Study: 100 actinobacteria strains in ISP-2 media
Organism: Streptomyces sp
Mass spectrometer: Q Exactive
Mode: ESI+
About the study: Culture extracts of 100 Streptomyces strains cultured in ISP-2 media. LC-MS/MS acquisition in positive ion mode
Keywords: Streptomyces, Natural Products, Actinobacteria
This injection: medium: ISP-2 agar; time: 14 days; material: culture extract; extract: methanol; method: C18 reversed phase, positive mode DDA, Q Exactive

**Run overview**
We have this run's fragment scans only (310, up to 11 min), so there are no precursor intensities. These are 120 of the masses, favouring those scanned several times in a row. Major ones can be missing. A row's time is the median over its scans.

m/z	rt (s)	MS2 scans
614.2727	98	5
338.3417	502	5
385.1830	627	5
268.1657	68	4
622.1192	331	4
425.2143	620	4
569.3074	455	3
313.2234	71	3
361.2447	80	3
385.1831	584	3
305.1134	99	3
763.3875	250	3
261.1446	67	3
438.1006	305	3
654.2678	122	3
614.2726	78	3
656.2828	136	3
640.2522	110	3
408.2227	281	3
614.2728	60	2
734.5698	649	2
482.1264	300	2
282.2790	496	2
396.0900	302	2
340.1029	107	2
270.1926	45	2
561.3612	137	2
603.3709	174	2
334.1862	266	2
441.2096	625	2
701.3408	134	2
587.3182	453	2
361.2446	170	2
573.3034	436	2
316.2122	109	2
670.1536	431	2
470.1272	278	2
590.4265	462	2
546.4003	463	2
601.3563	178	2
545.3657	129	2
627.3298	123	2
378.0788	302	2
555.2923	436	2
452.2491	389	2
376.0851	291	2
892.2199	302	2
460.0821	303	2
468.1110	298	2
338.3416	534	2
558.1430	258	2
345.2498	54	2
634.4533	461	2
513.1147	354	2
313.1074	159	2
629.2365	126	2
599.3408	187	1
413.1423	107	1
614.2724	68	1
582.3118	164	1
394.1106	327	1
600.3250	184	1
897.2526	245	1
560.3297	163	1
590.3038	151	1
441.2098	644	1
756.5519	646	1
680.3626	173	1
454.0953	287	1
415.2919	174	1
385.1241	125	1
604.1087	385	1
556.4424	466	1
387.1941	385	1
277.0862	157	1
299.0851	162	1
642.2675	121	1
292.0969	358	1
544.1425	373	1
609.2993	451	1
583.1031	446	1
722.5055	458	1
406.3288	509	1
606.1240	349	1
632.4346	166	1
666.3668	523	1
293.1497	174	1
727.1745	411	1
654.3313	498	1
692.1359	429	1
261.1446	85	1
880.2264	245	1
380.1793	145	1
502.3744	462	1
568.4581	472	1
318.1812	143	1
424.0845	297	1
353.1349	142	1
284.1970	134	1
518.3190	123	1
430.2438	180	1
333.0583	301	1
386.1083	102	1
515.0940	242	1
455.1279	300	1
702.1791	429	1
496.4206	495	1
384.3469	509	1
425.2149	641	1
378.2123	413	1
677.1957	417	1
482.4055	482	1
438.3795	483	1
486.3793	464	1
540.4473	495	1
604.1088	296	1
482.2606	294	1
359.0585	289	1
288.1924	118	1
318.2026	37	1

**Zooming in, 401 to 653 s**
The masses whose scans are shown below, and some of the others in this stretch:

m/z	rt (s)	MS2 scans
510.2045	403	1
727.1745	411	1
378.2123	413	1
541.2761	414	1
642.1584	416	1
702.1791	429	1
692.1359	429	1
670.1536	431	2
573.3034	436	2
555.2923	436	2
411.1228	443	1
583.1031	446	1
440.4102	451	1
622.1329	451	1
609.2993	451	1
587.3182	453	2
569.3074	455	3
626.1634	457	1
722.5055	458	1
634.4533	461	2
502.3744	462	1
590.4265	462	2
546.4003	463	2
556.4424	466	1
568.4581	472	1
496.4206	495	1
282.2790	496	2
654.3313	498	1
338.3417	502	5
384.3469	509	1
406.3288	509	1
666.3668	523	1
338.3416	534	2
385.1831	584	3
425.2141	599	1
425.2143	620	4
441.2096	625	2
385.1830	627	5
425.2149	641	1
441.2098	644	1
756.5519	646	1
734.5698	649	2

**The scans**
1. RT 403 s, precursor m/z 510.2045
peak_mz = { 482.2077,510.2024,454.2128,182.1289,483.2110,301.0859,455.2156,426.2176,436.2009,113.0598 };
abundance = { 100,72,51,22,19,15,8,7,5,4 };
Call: Likely formula C30H27N3O5 ([M+H]+, ion C30H28N3O5+).
Peak assignments: m/z 113.0598 C6H9O2+ | m/z 182.1289 C9H16N3O+ | m/z 301.0859 C20H13O3+ | m/z 426.2176 C27H28N3O2+ loss of C3O3 | m/z 436.2009 C28H26N3O2+ loss of C2H2O3 | m/z 454.2128 C28H28N3O3+ loss of C2O2 | m/z 482.2077 C29H28N3O4+ loss of CO | m/z 510.2024 C30H28N3O5+ (precursor)

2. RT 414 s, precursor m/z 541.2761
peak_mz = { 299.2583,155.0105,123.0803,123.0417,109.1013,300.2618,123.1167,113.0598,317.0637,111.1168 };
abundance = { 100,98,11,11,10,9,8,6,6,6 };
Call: Ion formula C24H46O11P+; adduct and structure open. Another ion of the same compound would help confirm this.
Peak assignments: m/z 109.1013 C8H13+ | m/z 111.1168 C8H15+ | m/z 113.0598 C6H9O2+ | m/z 123.0803 C8H11O+ | m/z 123.1167 C9H15+ | m/z 155.0105 C3H8O5P+ | m/z 299.2583 C18H35O3+ | m/z 317.0637 C9H18O10P+

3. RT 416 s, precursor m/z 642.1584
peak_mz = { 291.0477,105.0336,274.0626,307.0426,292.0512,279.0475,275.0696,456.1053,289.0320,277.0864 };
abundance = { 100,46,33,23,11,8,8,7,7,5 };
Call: Candidate ion formulas, none certain: C27H33NO15P+ 0.20. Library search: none.

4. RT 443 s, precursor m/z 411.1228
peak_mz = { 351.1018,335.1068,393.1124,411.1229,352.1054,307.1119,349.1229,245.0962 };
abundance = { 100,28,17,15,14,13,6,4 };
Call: Mass differences fit H2O to 393.1124, C2H4O2 to 351.1018. Formula: undetermined. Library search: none.

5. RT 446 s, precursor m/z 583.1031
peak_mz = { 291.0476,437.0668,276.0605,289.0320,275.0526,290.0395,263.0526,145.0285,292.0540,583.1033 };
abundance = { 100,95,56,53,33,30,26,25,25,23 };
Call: Candidate ion formulas, none certain: C26H24NaO14+ 0.21. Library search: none.

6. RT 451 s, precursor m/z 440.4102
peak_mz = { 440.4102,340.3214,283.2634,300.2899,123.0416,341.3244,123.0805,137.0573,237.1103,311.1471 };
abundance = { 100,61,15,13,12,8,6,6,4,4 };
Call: Likely formula C27H53NO3 ([M+H]+, ion C27H54NO3+). Class: Fatty Acyls.
Peak assignments: m/z 123.0805 C8H11O+ | m/z 283.2634 C18H35O2+ | m/z 300.2899 C18H38NO2+ | m/z 340.3214 C21H42NO2+ | m/z 440.4102 C27H54NO3+ (precursor)
Structure candidates for C27H53NO3 [M+H]+, most likely first: CCCCCCCCCCCCCCCC(=O)OCCN1C(C)(C)CC(O)CC1(C)C (in silico): 21% | none of these: 79%

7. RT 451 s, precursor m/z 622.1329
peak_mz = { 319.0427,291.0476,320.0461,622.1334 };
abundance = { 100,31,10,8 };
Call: Candidate ion formulas, none certain: C32H25NNaO11+ 0.30. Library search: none.

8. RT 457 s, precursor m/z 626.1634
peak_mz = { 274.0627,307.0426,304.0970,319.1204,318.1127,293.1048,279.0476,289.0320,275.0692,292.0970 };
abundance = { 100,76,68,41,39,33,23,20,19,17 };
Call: Candidate ion formulas, none certain: C27H33NO14P+ 0.12. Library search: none.

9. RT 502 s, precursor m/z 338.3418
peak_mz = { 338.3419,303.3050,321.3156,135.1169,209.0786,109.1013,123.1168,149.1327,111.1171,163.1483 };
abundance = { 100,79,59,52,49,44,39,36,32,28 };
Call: Tentative: FA 22:1 amide (C22H43NO, [M+H]+). Class: fatty acid amide.
Peak assignments: m/z 109.1013 C8H13+ | m/z 111.1171 C8H15+ | m/z 123.1168 C9H15+ | m/z 135.1169 C10H15+ | m/z 149.1327 C11H17+ | m/z 163.1483 C12H19+ | m/z 303.3050 C22H39+ loss of H2O + NH3 | m/z 321.3156 C22H41O+ loss of NH3 | m/z 338.3419 C22H44NO+ (precursor)

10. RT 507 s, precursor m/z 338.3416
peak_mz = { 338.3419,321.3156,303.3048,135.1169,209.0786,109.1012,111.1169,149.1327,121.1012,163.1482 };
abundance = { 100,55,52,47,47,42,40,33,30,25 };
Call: Level 3: C22H43NO | [M+H]+ | FA 22:1 amide or isomer. Compound class: fatty acid amide.
Peak assignments: m/z 109.1012 C8H13+ | m/z 111.1169 C8H15+ | m/z 121.1012 C9H13+ | m/z 135.1169 C10H15+ | m/z 149.1327 C11H17+ | m/z 163.1482 C12H19+ | m/z 303.3048 C22H39+ loss of H2O + NH3 | m/z 321.3156 C22H41O+ loss of NH3 | m/z 338.3419 C22H44NO+ (precursor)

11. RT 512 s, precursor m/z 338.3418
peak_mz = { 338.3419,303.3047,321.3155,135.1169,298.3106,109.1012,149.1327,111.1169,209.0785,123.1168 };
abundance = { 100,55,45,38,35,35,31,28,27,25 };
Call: [M+H]+ of C22H43NO. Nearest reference: FA 22:1 amide; the fit is partial. Compound class: fatty acid amide.
Peak assignments: m/z 109.1012 C8H13+ | m/z 111.1169 C8H15+ | m/z 123.1168 C9H15+ | m/z 135.1169 C10H15+ | m/z 149.1327 C11H17+ | m/z 303.3047 C22H39+ loss of H2O + NH3 | m/z 321.3155 C22H41O+ loss of NH3 | m/z 338.3419 C22H44NO+ (precursor)

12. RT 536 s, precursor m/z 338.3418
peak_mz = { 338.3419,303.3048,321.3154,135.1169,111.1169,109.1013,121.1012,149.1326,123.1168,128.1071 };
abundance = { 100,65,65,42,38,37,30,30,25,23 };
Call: FA 22:1 amide, C22H43NO, [M+H]+ (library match). (fatty acid amide).
Peak assignments: m/z 109.1013 C8H13+ | m/z 111.1169 C8H15+ | m/z 121.1012 C9H13+ | m/z 123.1168 C9H15+ | m/z 128.1071 C7H14NO+ | m/z 135.1169 C10H15+ | m/z 149.1326 C11H17+ | m/z 303.3048 C22H39+ loss of H2O + NH3 | m/z 321.3154 C22H41O+ loss of NH3 | m/z 338.3419 C22H44NO+ (precursor)

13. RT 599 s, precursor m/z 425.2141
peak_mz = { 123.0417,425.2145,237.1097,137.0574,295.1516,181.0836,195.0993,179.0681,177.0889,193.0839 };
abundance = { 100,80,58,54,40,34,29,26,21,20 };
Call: Likely formula C20H34O8 ([M+Na]+, ion C20H34NaO8+).
Peak assignments: m/z 123.0417 C5H8NaO2+ | m/z 137.0574 C6H10NaO2+ | m/z 177.0889 C9H14NaO2+ | m/z 179.0681 C8H12NaO3+ | m/z 181.0836 C8H14NaO3+ | m/z 193.0839 C9H14NaO3+ | m/z 195.0993 C9H16NaO3+ | m/z 237.1097 C11H18NaO4+ | m/z 295.1516 C14H24NaO5+ | m/z 425.2145 C20H34NaO8+ (precursor)

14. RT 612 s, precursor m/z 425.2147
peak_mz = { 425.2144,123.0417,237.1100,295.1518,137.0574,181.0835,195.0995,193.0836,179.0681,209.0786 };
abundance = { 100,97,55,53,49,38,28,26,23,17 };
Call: Likely formula C20H34O8 ([M+Na]+, ion C20H34NaO8+).
Peak assignments: m/z 123.0417 C5H8NaO2+ | m/z 137.0574 C6H10NaO2+ | m/z 179.0681 C8H12NaO3+ | m/z 181.0835 C8H14NaO3+ | m/z 193.0836 C9H14NaO3+ | m/z 195.0995 C9H16NaO3+ | m/z 209.0786 C9H14NaO4+ | m/z 237.1100 C11H18NaO4+ | m/z 295.1518 C14H24NaO5+ | m/z 425.2144 C20H34NaO8+ (precursor)

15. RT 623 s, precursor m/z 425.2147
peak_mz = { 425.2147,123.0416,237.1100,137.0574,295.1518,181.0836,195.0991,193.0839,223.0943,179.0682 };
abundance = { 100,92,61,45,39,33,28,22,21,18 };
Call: Likely formula C20H34O8 ([M+Na]+, ion C20H34NaO8+).
Peak assignments: m/z 123.0416 C5H8NaO2+ | m/z 137.0574 C6H10NaO2+ | m/z 179.0682 C8H12NaO3+ | m/z 181.0836 C8H14NaO3+ | m/z 193.0839 C9H14NaO3+ | m/z 195.0991 C9H16NaO3+ | m/z 223.0943 C10H16NaO4+ | m/z 237.1100 C11H18NaO4+ | m/z 295.1518 C14H24NaO5+ | m/z 425.2147 C20H34NaO8+ (precursor)

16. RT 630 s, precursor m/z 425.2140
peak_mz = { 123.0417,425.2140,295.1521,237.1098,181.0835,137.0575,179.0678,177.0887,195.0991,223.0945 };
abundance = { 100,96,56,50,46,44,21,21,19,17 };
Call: Likely formula C20H34O8 ([M+Na]+, ion C20H34NaO8+).
Peak assignments: m/z 123.0417 C5H8NaO2+ | m/z 137.0575 C6H10NaO2+ | m/z 177.0887 C9H14NaO2+ | m/z 179.0678 C8H12NaO3+ | m/z 181.0835 C8H14NaO3+ | m/z 195.0991 C9H16NaO3+ | m/z 223.0945 C10H16NaO4+ | m/z 237.1098 C11H18NaO4+ | m/z 295.1521 C14H24NaO5+ | m/z 425.2140 C20H34NaO8+ (precursor)

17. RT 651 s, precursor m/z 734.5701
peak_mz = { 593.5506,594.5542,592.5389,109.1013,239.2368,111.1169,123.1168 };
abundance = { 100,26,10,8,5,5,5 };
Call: [M+H]+ of PE 35:0, C40H80NO8P (rule-based lipid annotation).
Peak assignments: m/z 109.1013 C8H13+ | m/z 111.1169 C8H15+ | m/z 123.1168 C9H15+ | m/z 239.2368 C16H31O+ | m/z 593.5506 C38H73O4+

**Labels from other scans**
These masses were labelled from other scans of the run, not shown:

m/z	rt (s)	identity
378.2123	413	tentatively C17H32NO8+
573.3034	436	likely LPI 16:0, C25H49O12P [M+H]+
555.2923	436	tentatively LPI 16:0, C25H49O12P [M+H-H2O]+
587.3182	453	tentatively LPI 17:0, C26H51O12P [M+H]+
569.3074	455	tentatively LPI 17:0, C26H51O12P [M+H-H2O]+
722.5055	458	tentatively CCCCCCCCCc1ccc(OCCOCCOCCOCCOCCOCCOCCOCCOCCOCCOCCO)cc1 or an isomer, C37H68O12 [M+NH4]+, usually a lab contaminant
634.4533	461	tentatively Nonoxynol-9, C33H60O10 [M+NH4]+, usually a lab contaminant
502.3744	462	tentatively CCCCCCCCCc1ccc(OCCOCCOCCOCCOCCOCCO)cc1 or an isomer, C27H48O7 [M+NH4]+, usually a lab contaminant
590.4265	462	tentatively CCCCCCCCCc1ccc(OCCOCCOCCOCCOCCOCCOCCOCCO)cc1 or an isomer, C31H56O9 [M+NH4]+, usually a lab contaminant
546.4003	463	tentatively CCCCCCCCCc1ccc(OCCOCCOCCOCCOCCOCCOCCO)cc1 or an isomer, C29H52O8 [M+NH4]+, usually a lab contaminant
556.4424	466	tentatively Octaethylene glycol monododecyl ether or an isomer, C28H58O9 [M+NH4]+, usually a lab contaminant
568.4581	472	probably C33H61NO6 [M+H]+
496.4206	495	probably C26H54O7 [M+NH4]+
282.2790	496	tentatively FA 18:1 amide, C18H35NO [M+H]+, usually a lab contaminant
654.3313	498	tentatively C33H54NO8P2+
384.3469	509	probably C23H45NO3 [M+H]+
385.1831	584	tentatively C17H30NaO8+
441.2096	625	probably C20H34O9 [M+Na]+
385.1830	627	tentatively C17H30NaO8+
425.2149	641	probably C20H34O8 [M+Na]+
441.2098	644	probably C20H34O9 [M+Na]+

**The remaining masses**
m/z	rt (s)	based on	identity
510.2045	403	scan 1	probably C30H27N3O5 [M+H]+
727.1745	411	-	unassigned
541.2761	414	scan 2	probably C24H46O11P+
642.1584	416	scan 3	unassigned
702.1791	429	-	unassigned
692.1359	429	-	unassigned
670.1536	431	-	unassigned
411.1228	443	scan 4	unassigned
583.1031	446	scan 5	unassigned
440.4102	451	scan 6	probably C27H53NO3 [M+H]+
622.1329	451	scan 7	unassigned
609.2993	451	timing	probably [M+Na]+ of the molecule that gives 587.3182 (tentatively LPI 17:0)
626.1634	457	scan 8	unassigned
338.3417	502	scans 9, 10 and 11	tentatively FA 22:1 amide or an isomer, C22H43NO [M+H]+, usually a lab contaminant
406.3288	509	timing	probably [M+Na]+ of the molecule that gives 384.3469 (C23H45NO3)
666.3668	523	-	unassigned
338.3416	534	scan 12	putatively FA 22:1 amide, C22H43NO [M+H]+, usually a lab contaminant
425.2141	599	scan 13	probably C20H34O8 [M+Na]+
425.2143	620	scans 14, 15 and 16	probably C20H34O8 [M+Na]+
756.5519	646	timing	probably [M+Na]+ of the molecule that gives 734.5698 (PE 35:0)
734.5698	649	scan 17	PE 35:0, C40H80NO8P [M+H]+

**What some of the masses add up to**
- At 453 s, 2 masses probably come from one molecule, tentatively LPI 17:0 (C26H51O12P): 587.3182 [M+H]+ and 609.2993 [M+Na]+.
- At 509 s, 2 masses probably come from one molecule, C23H45NO3: 384.3469 [M+H]+ and 406.3288 [M+Na]+.
- At 649 s, 2 masses probably come from one molecule, PE 35:0 (C40H80NO8P): 734.5698 [M+H]+ and 756.5519 [M+Na]+.